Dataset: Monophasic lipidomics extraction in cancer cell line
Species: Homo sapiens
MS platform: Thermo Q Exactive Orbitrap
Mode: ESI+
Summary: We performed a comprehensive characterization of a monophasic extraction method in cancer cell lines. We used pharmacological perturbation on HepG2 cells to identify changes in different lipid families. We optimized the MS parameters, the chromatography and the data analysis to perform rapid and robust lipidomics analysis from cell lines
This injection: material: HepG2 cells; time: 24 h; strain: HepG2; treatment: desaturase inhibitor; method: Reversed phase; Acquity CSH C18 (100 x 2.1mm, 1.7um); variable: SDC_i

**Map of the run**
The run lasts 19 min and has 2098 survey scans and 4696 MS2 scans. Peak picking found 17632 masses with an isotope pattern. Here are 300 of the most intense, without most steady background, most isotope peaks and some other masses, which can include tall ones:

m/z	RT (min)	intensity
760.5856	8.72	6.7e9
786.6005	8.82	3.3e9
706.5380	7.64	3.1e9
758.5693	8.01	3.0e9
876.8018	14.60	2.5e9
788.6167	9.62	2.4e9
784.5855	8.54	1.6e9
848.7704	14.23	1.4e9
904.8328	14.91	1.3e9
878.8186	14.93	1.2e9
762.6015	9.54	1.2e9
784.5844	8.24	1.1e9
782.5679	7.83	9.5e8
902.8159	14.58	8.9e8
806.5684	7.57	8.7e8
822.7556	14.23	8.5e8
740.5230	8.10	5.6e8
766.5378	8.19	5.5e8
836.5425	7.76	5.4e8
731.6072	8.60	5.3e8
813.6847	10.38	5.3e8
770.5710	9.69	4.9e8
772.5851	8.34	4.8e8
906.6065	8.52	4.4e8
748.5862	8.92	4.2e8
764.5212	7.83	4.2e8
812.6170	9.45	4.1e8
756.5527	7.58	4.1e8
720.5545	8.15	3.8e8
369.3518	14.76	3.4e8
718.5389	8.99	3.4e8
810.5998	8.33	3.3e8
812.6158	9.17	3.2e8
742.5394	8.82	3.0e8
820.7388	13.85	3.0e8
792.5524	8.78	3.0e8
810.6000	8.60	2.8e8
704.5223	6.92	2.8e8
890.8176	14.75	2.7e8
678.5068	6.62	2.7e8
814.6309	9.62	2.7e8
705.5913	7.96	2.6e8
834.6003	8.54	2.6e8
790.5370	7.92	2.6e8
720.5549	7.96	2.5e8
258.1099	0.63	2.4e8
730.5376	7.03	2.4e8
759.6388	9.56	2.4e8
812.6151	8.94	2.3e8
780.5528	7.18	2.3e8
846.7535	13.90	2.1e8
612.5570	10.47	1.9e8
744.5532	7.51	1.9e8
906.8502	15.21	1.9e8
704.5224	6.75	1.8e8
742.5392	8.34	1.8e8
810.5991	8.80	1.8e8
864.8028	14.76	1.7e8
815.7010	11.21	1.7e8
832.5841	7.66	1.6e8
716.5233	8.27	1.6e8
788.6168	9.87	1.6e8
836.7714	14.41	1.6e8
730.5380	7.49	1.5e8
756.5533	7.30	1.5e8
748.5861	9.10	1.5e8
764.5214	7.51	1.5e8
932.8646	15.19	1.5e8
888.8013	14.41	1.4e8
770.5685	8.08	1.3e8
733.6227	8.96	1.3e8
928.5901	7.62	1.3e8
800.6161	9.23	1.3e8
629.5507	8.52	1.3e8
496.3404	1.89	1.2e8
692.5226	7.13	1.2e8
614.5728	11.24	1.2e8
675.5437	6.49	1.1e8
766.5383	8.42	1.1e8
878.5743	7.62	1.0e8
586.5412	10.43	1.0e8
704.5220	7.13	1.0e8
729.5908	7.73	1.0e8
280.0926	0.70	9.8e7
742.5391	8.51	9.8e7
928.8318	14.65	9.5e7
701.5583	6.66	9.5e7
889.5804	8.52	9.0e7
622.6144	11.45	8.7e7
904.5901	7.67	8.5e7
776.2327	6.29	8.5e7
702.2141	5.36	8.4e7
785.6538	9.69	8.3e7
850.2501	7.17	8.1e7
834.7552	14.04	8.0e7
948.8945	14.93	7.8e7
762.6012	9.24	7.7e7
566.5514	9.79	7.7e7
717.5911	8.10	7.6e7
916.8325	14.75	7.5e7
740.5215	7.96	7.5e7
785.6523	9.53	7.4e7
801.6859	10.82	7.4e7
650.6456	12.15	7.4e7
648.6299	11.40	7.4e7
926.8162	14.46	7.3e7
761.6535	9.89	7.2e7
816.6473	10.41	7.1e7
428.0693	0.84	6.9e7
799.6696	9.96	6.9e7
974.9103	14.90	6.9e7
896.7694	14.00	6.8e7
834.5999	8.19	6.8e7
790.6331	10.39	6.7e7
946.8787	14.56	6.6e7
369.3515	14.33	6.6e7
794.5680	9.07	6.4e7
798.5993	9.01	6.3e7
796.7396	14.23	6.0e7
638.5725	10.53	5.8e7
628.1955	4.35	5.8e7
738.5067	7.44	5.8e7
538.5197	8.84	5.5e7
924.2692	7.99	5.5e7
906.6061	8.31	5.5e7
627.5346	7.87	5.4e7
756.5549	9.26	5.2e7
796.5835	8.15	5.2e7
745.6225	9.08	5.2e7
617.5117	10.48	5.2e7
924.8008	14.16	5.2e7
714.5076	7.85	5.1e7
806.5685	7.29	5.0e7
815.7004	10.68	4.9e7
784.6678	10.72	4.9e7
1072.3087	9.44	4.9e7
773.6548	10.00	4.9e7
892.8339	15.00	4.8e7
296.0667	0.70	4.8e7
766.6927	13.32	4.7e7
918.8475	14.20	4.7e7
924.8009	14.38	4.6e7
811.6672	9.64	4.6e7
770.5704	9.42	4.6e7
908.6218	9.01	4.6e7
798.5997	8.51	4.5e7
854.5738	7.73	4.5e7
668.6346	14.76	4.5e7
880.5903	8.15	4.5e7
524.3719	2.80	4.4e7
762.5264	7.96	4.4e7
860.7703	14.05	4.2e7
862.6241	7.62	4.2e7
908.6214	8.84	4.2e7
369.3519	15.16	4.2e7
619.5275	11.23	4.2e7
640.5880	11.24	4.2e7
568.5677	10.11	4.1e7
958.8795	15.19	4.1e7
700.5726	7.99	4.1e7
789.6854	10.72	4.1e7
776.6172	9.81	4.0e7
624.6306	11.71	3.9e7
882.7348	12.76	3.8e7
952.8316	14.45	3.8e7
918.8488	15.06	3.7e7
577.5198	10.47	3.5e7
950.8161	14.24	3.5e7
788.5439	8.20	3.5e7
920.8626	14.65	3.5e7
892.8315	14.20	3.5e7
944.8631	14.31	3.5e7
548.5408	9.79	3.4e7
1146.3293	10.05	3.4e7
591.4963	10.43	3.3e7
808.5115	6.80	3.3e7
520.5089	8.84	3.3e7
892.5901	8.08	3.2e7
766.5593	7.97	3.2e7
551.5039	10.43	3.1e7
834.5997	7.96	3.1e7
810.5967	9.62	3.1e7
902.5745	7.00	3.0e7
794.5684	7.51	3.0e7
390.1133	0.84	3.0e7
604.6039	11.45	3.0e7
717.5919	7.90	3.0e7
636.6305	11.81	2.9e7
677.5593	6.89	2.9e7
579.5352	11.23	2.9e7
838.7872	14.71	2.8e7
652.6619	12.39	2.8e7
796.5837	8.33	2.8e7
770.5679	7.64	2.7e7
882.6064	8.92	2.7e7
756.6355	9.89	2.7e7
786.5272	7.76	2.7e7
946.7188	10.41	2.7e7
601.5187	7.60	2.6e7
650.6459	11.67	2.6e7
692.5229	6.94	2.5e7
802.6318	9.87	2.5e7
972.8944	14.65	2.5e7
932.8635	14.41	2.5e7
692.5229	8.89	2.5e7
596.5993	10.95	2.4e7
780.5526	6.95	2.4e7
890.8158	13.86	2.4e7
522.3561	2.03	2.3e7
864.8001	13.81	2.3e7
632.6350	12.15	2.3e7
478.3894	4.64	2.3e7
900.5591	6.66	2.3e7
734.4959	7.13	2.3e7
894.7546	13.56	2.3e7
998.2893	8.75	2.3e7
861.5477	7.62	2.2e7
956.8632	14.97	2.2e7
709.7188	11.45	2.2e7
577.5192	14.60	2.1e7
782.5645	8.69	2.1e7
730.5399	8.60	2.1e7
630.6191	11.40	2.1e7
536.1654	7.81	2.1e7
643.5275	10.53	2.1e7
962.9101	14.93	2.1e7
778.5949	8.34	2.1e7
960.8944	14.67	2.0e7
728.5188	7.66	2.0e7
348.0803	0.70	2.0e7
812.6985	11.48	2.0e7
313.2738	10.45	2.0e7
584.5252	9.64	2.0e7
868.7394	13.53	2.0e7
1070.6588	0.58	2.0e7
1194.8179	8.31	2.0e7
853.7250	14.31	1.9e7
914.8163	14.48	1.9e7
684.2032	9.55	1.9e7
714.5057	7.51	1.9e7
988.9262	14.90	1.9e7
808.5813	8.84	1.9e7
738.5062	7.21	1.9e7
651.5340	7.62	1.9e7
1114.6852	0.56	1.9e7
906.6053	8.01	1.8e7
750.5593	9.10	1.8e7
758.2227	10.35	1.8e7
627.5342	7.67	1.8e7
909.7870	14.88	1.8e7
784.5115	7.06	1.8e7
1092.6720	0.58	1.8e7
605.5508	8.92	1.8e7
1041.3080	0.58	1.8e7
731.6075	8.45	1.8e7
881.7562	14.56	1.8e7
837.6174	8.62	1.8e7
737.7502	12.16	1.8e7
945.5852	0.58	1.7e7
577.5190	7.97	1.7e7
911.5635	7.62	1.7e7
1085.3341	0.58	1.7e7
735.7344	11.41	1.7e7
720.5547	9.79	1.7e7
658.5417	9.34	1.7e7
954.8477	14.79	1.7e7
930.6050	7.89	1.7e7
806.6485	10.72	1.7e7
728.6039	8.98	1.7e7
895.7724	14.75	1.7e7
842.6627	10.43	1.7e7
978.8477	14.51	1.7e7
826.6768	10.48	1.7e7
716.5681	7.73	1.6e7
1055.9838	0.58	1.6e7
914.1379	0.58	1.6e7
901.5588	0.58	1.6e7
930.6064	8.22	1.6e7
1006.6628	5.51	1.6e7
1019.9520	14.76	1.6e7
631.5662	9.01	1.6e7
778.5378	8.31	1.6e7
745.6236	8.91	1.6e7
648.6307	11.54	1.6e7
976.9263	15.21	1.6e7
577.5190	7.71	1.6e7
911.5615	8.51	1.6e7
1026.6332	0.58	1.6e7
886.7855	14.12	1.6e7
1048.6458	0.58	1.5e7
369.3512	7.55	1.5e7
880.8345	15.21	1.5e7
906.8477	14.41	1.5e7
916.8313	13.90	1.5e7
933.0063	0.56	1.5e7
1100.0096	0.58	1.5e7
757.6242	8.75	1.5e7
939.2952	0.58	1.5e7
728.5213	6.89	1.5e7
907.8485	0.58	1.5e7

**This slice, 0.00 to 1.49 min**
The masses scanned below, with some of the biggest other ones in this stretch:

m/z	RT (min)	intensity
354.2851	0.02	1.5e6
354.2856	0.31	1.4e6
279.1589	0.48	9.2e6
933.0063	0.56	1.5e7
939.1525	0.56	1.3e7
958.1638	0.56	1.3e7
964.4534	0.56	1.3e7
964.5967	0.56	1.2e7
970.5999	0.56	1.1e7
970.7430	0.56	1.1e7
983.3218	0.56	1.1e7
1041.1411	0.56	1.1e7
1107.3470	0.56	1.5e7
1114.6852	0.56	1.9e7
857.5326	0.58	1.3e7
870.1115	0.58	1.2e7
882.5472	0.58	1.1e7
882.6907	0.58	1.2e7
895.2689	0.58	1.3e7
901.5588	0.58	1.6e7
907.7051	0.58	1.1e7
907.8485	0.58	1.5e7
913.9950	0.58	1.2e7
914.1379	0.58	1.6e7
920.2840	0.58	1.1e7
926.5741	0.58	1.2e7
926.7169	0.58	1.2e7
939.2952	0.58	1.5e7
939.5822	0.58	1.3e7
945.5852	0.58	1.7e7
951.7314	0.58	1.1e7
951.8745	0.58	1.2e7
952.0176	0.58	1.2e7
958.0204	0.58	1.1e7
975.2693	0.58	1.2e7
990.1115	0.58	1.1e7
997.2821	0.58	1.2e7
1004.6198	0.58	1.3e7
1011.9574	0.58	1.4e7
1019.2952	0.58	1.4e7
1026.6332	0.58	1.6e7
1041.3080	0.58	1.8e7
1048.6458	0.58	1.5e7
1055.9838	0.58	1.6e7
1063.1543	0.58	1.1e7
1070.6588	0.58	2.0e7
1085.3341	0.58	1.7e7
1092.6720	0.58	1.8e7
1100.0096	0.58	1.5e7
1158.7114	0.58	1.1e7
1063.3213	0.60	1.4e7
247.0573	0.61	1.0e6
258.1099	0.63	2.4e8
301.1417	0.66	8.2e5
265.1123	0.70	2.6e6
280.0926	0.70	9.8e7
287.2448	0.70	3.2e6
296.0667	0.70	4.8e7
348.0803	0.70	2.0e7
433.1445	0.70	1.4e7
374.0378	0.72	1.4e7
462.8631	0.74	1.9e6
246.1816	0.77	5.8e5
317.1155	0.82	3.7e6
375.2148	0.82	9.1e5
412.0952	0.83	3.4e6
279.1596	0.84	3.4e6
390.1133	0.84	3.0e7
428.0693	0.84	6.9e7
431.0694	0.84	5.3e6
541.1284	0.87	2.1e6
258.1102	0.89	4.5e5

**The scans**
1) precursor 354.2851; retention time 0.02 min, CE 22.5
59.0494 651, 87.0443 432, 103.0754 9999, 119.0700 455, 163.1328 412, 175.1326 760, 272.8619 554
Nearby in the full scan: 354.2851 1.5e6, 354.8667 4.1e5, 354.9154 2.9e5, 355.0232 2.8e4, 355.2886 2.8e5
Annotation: Likely formula C17H36O6 ([M+NH4]+, ion C17H40NO6+). Class: Organooxygen compounds.
Structure candidates for C17H36O6 [M+NH4]+, most likely first:
CCCCOCCOCCOCOCCOCCOCCCC 24%
other 76%
Peak assignments:
59.0494 = C3H7O+
87.0443 = C4H7O2+
103.0754 = C5H11O2+
119.0700 = C5H11O3+
163.1328 = C8H19O3+ loss of C9H21NO3
175.1326 = C9H19O3+

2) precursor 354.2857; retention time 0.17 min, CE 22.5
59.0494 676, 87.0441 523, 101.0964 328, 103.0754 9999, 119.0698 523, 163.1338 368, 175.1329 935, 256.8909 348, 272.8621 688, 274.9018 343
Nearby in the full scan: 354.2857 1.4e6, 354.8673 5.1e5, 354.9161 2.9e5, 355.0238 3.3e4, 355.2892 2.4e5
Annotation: Likely formula C17H36O6 ([M+NH4]+, ion C17H40NO6+). Class: Organooxygen compounds.
Structure candidates for C17H36O6 [M+NH4]+, most likely first:
CCCCOCCOCCOCOCCOCCOCCCC 24%
other 76%
Peak assignments:
59.0494 = C3H7O+
87.0441 = C4H7O2+
103.0754 = C5H11O2+
119.0698 = C5H11O3+
175.1329 = C9H19O3+

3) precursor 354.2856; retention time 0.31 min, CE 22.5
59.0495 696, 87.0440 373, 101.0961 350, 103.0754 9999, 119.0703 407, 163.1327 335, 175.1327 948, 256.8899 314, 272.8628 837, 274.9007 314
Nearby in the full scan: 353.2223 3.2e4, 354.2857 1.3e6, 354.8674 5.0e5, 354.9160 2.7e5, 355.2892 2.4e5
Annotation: Likely formula C17H36O6 ([M+NH4]+, ion C17H40NO6+). Class: Organooxygen compounds.
Structure candidates for C17H36O6 [M+NH4]+, most likely first:
CCCCOCCOCCOCOCCOCCOCCCC 24%
other 76%
Peak assignments:
59.0495 = C3H7O+
103.0754 = C5H11O2+
119.0703 = C5H11O3+
175.1327 = C9H19O3+

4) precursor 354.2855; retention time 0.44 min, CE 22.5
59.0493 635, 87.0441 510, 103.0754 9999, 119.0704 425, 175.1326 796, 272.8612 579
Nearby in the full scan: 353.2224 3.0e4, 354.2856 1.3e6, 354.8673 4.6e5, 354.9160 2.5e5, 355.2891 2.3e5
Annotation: Likely formula C17H36O6 ([M+NH4]+, ion C17H40NO6+). Class: Organooxygen compounds.
Structure candidates for C17H36O6 [M+NH4]+, most likely first:
CCCCOCCOCCOCOCCOCCOCCCC 24%
other 76%
Peak assignments:
59.0493 = C3H7O+
87.0441 = C4H7O2+
103.0754 = C5H11O2+
119.0704 = C5H11O3+
175.1326 = C9H19O3+

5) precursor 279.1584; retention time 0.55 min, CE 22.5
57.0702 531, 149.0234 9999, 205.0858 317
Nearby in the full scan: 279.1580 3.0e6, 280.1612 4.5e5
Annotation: Likely formula C16H22O4 ([M+H]+, ion C16H23O4+). Class: Benzene and substituted derivatives.
Structure candidates for C16H22O4 [M+H]+, most likely first:
Dibutyl phthalate, CCCCOC(=O)c1ccccc1C(=O)OCCCC 44%
Diisobutyl phthalate, CC(C)COC(=O)c1ccccc1C(=O)OCC(C)C 9%
Octyl hydrogen phthalate, CCCCCCCCOC(=O)c1ccccc1C(=O)O 6%
Butyl isobutyl phthalate, CCCCOC(=O)c1ccccc1C(=O)OCC(C)C 5%
other 36%
Peak assignments:
57.0702 = C4H9+
149.0234 = C8H5O3+ loss of C8H18O

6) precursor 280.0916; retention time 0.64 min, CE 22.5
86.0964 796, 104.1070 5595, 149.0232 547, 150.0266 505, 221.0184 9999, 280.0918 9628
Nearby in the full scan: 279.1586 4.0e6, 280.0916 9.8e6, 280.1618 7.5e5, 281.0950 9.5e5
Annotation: C8H20NO6P, seen as [M+Na]+; assigned to Glycero-3-phosphocholine, C[N+](C)(C)CCOP(=O)([O-])OCC(O)CO. Class: Glycerophospholipids.
Structure candidates for C8H20NO6P [M+Na]+, most likely first:
Glycero-3-phosphocholine, C[N+](C)(C)CCOP(=O)([O-])OCC(O)CO 98%
other 2%
Peak assignments:
86.0964 = C5H12N+ loss of C3H8NaO6P
104.1070 = C5H14NO+ choline
221.0184 = C5H11NaO6P+ from *CCOP(=O)([O-])OCC(O)CO
280.0918 = C8H20NNaO6P+ precursor

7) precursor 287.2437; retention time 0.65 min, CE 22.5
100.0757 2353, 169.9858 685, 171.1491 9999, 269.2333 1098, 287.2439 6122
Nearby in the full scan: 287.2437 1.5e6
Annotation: Likely formula C14H30N4O2 ([M+H]+, ion C14H31N4O2+).
Structure candidates for C14H30N4O2 [M+H]+, most likely first:
N1,N12-Diacetylspermine, CC(=O)NCCCNCCCCNCCCNC(C)=O 46%
other 54%
Peak assignments:
100.0757 = C5H10NO+ loss of C9H21N3O
171.1491 = C9H19N2O+ loss of C5H12N2O
269.2333 = C14H29N4O+ loss of H2O
287.2439 = C14H31N4O2+ precursor

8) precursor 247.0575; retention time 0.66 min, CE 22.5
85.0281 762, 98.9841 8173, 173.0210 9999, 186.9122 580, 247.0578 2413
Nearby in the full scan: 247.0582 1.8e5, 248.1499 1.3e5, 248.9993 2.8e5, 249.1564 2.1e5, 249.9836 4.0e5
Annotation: Best ion formula, uncertain: C6H16O8P+. Class: Organic phosphoric acids and derivatives.
Structure candidates for C6H15O8P [M+H]+, most likely first:
glycero-3-phospho-(1'-glycerol), O=P(O)(OCC(O)CO)OCC(O)CO 12%
bis(1,3-dihydroxypropan-2-yl) hydrogen phosphate, O=P(O)(OC(CO)CO)OC(CO)CO 5%
other 83%
Peak assignments:
85.0281 = C4H5O2+
98.9841 = H4O4P+ loss of C6H12O4
173.0210 = C3H10O6P+ loss of C3H6O2
247.0578 = C6H16O8P+ precursor

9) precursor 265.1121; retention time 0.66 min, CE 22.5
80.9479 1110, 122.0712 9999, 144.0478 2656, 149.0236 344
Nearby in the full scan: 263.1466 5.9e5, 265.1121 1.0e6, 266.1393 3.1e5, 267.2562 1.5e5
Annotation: Ion formula C12H17N4OS+; adduct and structure open. Class: Diazines.
Peak assignments:
122.0712 = C6H8N3+ loss of C6H9NOS
144.0478 = C6H10NOS+ loss of C6H7N3

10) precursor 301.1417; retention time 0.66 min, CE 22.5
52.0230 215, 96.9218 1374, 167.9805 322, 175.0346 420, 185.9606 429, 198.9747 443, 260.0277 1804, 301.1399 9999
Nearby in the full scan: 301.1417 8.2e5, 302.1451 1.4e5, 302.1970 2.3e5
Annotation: Best ion formula, uncertain: C16H22NaO4+. This ion alone may not settle the call.

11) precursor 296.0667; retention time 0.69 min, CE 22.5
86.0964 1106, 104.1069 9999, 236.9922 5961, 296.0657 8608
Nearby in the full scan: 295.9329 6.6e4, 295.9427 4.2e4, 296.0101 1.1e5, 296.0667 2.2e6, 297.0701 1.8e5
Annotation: Comes out with scan 6, and the two masses fit one molecule, C8H20NO6P, as [M+Na]+ there and [M+K]+ here. C8H20NO6P, seen as [M+K]+; assigned to Glycero-3-phosphocholine, C[N+](C)(C)CCOP(=O)([O-])OCC(O)CO. Class: Glycerophospholipids.
Structure candidates for C8H20NO6P [M+K]+, most likely first:
Glycero-3-phosphocholine, C[N+](C)(C)CCOP(=O)([O-])OCC(O)CO 95%
other 5%
Peak assignments:
86.0964 = C5H12N+
104.1069 = C5H14NO+ choline
236.9922 = C5H11KO6P+ from *CCOP(=O)([O-])OCC(O)CO
296.0657 = C8H20KNO6P+ precursor

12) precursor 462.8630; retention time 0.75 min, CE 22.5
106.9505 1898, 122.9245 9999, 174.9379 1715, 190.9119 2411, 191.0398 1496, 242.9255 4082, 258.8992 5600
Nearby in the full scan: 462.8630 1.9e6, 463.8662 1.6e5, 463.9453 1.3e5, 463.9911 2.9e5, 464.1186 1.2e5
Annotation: Reads as inorganic or metal-containing ion.

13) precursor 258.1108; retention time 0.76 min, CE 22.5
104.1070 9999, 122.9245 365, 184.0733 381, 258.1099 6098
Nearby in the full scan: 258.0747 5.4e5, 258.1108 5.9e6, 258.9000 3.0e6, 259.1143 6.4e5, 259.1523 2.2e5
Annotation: Fragments with one fitting formula: 104.1070 C5H14NO+. Ranked ion formulas (unconfirmed): C8H21NO6P+ 0.49. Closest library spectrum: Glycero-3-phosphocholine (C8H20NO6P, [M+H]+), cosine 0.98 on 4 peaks; too weak to name it.

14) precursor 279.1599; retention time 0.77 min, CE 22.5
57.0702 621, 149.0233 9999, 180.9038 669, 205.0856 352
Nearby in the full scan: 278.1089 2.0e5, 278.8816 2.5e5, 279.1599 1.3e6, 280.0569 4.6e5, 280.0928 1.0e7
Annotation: Likely formula C16H22O4 ([M+H]+, ion C16H23O4+). Class: Benzene and substituted derivatives.
Peak assignments:
57.0702 = C4H9+
149.0233 = C8H5O3+ loss of C8H18O

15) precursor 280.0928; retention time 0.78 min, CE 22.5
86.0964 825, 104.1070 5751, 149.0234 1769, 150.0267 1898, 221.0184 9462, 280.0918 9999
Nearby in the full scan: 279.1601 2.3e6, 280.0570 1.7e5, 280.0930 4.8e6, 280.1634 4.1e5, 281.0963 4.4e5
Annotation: Ion formula C8H20NNaO6P+; adduct and structure open. Class: Glycerophospholipids.
Peak assignments:
86.0964 = C5H12N+ loss of C3H8NaO6P
104.1070 = C5H14NO+ loss of C3H6NaO5P
221.0184 = C5H11NaO6P+ loss of C3H9N
280.0918 = C8H20NNaO6P+ precursor

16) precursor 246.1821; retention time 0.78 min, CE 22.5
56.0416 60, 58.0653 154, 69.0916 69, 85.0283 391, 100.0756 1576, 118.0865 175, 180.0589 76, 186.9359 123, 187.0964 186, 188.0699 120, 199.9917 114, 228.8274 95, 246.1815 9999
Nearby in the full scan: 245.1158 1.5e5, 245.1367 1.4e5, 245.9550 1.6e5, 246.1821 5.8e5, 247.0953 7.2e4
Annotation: Fragments with one fitting formula: 118.0865 C5H12NO2+, 85.0283 C4H5O2+, 58.0653 C3H8N+. Ranked ion formulas (unconfirmed): C11H24N3O3+ 0.12.

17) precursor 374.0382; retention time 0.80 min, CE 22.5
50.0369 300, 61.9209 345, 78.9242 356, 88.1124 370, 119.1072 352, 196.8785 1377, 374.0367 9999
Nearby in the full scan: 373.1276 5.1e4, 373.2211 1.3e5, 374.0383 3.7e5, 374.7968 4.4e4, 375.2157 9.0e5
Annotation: Reads as inorganic or metal-containing ion. This scan alone may not settle the call.

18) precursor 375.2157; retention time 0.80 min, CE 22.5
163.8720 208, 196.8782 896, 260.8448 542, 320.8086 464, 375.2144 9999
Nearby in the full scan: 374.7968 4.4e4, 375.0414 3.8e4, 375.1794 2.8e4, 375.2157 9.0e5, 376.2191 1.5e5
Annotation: Best ion formula, uncertain: C17H36KO6+. This ion alone may not settle the call.

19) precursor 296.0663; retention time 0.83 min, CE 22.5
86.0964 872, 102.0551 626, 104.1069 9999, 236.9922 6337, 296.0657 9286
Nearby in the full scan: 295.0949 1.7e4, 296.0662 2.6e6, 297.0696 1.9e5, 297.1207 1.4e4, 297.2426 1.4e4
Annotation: Elutes with scan 6, and the two masses fit one molecule, C8H20NO6P, as [M+Na]+ there and [M+K]+ here. Likely Glycero-3-phosphocholine, C[N+](C)(C)CCOP(=O)([O-])OCC(O)CO (C8H20NO6P, [M+K]+). Class: Glycerophospholipids.
Structure candidates for C8H20NO6P [M+K]+, most likely first:
Glycero-3-phosphocholine, C[N+](C)(C)CCOP(=O)([O-])OCC(O)CO 87%
other 13%
Peak assignments:
86.0964 = C5H12N+
102.0551 = C4H8NO2+
104.1069 = C5H14NO+ choline
236.9922 = C5H11KO6P+ from *CCOP(=O)([O-])OCC(O)CO
296.0657 = C8H20KNO6P+ precursor

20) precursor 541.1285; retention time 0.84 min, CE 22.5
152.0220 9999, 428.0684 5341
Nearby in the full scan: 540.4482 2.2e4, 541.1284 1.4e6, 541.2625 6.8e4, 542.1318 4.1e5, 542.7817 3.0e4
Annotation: Ranked ion formulas (unconfirmed): C27H27ClN2O6P+ 0.13.

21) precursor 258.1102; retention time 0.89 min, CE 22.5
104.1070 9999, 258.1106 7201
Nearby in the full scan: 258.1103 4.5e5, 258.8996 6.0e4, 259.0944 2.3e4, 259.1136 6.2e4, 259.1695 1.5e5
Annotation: Ion formula C8H21NO6P+; adduct and structure open. Class: Glycerophospholipids.
Peak assignments:
104.1070 = C5H14NO+ loss of C3H7O5P
258.1106 = C8H21NO6P+ precursor

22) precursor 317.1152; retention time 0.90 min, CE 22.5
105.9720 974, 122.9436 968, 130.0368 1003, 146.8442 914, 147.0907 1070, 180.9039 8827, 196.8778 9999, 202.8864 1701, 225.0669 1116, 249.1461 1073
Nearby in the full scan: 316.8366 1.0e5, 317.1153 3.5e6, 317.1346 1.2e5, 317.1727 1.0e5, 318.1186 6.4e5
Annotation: Ion formula C16H22KO4+; adduct and structure open. This ion alone may not settle the call. Much of the strong signal is not assigned to this ion.

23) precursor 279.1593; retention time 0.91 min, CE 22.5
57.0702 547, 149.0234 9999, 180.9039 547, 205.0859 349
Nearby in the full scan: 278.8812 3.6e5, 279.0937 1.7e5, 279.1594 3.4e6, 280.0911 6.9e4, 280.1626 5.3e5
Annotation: Likely formula C16H22O4 ([M+H]+, ion C16H23O4+). Class: Benzene and substituted derivatives.
Structure candidates for C16H22O4 [M+H]+, most likely first:
Dibutyl phthalate, CCCCOC(=O)c1ccccc1C(=O)OCCCC 38%
Butyl isobutyl phthalate, CCCCOC(=O)c1ccccc1C(=O)OCC(C)C 9%
Octyl hydrogen phthalate, CCCCCCCCOC(=O)c1ccccc1C(=O)O 6%
Diisobutyl phthalate, CC(C)COC(=O)c1ccccc1C(=O)OCC(C)C 3%
other 44%
Peak assignments:
57.0702 = C4H9+
149.0234 = C8H5O3+ loss of C8H18O

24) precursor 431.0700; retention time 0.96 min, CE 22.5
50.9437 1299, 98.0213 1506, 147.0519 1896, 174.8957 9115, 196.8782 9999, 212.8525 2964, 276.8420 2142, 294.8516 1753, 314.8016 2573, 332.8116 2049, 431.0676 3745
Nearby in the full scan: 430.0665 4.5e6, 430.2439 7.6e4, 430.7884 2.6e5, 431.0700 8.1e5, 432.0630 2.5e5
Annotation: Reads as inorganic or metal-containing ion.

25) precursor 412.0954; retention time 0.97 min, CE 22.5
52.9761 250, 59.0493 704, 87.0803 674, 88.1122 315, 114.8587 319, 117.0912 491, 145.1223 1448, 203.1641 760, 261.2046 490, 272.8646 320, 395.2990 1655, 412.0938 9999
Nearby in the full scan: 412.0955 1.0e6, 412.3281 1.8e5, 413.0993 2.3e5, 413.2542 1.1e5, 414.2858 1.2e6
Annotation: Fragments with one fitting formula: 117.0912 C6H13O2+, 88.1122 C5H14N+, 59.0493 C3H7O+.

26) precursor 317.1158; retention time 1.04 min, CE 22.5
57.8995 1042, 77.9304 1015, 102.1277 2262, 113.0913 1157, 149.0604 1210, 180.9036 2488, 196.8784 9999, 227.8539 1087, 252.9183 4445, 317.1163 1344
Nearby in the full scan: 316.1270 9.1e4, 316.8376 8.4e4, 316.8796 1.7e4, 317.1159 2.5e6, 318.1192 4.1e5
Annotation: Ion formula C16H22KO4+; adduct and structure open. This ion alone may not settle the call. Much of the strong signal is not assigned to this ion.

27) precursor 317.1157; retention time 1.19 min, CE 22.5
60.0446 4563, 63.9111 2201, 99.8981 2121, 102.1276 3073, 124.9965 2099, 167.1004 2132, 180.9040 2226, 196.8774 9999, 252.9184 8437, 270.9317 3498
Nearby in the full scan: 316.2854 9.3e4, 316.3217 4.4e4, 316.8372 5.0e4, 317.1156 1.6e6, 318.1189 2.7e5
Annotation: Ion formula C16H22KO4+; adduct and structure open. This ion alone may not settle the call. Much of the strong signal is not assigned to this ion.

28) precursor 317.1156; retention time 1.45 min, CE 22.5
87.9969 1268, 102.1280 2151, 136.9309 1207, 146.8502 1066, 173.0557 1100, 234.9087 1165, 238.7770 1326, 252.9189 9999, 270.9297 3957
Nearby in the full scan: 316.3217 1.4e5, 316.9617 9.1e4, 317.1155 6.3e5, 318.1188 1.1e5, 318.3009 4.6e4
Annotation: Ion formula C16H22KO4+; adduct and structure open. This ion alone may not settle the call. Much of the strong signal is not assigned to this ion.

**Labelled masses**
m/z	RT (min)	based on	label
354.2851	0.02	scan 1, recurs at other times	probably C17H36O6 [M+NH4]+ (perhaps background, or a peak's tail)
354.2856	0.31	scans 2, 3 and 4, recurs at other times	probably C17H36O6 [M+NH4]+ (perhaps background, or a peak's tail)
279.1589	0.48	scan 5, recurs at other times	probably C16H22O4 [M+H]+ (perhaps background, or a peak's tail)
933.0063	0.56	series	likely an ethoxylated polymer, in a series 44.026 Da apart in neutral mass
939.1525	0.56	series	likely an ethoxylated polymer, in a series 44.026 Da apart in neutral mass
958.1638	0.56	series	likely an ethoxylated polymer, in a series 44.026 Da apart in neutral mass
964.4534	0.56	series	likely an ethoxylated polymer, in a series 44.026 Da apart in neutral mass
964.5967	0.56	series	likely an ethoxylated polymer, in a series 44.026 Da apart in neutral mass
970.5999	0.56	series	likely an ethoxylated polymer, in a series 44.026 Da apart in neutral mass
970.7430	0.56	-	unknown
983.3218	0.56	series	likely an ethoxylated polymer, in a series 44.026 Da apart in neutral mass
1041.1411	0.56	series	likely an ethoxylated polymer, in a series 44.026 Da apart in neutral mass
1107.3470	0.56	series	likely an ethoxylated polymer, in a series 44.026 Da apart in neutral mass
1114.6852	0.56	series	likely an ethoxylated polymer, in a series 44.026 Da apart in neutral mass
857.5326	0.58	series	likely an ethoxylated polymer, in a series 44.026 Da apart in neutral mass
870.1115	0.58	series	likely an ethoxylated polymer, in a series 44.026 Da apart in neutral mass
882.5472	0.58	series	likely an ethoxylated polymer, in a series 44.026 Da apart in neutral mass
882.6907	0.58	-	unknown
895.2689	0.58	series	likely an ethoxylated polymer, in a series 44.026 Da apart in neutral mass
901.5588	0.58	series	likely an ethoxylated polymer, in a series 44.026 Da apart in neutral mass
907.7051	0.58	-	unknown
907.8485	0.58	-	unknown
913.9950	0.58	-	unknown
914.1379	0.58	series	likely an ethoxylated polymer, in a series 44.026 Da apart in neutral mass
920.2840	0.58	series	likely an ethoxylated polymer, in a series 44.026 Da apart in neutral mass
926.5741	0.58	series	likely an ethoxylated polymer, in a series 44.026 Da apart in neutral mass
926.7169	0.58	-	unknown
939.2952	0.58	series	likely an ethoxylated polymer, in a series 44.026 Da apart in neutral mass
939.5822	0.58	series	likely an ethoxylated polymer, in a series 44.026 Da apart in neutral mass
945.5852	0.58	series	likely an ethoxylated polymer, in a series 44.026 Da apart in neutral mass
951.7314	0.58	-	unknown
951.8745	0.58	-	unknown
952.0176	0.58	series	likely an ethoxylated polymer, in a series 44.026 Da apart in neutral mass
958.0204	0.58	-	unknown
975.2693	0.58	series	likely an ethoxylated polymer, in a series 44.026 Da apart in neutral mass
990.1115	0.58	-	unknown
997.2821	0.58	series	likely an ethoxylated polymer, in a series 44.026 Da apart in neutral mass
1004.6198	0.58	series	likely an ethoxylated polymer, in a series 44.026 Da apart in neutral mass
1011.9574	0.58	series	likely an ethoxylated polymer, in a series 44.026 Da apart in neutral mass
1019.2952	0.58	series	likely an ethoxylated polymer, in a series 44.026 Da apart in neutral mass
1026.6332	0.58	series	likely an ethoxylated polymer, in a series 44.026 Da apart in neutral mass
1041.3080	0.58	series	likely an ethoxylated polymer, in a series 44.026 Da apart in neutral mass
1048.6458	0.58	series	likely an ethoxylated polymer, in a series 44.026 Da apart in neutral mass
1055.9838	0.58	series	likely an ethoxylated polymer, in a series 44.026 Da apart in neutral mass
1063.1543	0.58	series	likely an ethoxylated polymer, in a series 44.026 Da apart in neutral mass
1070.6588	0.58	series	likely an ethoxylated polymer, in a series 44.026 Da apart in neutral mass
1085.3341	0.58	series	likely an ethoxylated polymer, in a series 44.026 Da apart in neutral mass
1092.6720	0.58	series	likely an ethoxylated polymer, in a series 44.026 Da apart in neutral mass
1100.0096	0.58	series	likely an ethoxylated polymer, in a series 44.026 Da apart in neutral mass
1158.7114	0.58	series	likely an ethoxylated polymer, in a series 44.026 Da apart in neutral mass
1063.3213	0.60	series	likely an ethoxylated polymer, in a series 44.026 Da apart in neutral mass
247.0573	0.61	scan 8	tentatively C6H16O8P+
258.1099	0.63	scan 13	unknown
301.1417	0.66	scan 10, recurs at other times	tentatively C16H22NaO4+ (perhaps background, or a peak's tail)
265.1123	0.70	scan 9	C12H17N4OS+
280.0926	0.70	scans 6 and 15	Glycero-3-phosphocholine, C8H20NO6P [M+Na]+
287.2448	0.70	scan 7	probably C14H30N4O2 [M+H]+
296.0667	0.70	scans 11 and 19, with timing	probably [M+K]+ of the molecule that gives 280.0926 (Glycero-3-phosphocholine)
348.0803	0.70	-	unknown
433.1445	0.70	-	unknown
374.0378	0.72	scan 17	probably an inorganic or metal-containing ion
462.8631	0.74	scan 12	probably an inorganic or metal-containing ion
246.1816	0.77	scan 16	unknown
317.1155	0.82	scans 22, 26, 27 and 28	probably C16H22KO4+ (the spectrum may be mixed)
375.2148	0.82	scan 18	tentatively C17H36KO6+
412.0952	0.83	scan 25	unknown
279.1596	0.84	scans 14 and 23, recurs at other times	probably C16H22O4 [M+H]+ (perhaps background, or a peak's tail)
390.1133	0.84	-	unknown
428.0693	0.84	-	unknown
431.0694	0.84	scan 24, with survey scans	probably an isotope peak of 428.0693
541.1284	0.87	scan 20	unknown
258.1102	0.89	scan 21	C8H21NO6P+

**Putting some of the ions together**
- At 0.70 min, 2 masses probably come from one molecule, Glycero-3-phosphocholine (C8H20NO6P): 280.0926 [M+Na]+ and 296.0667 [M+K]+.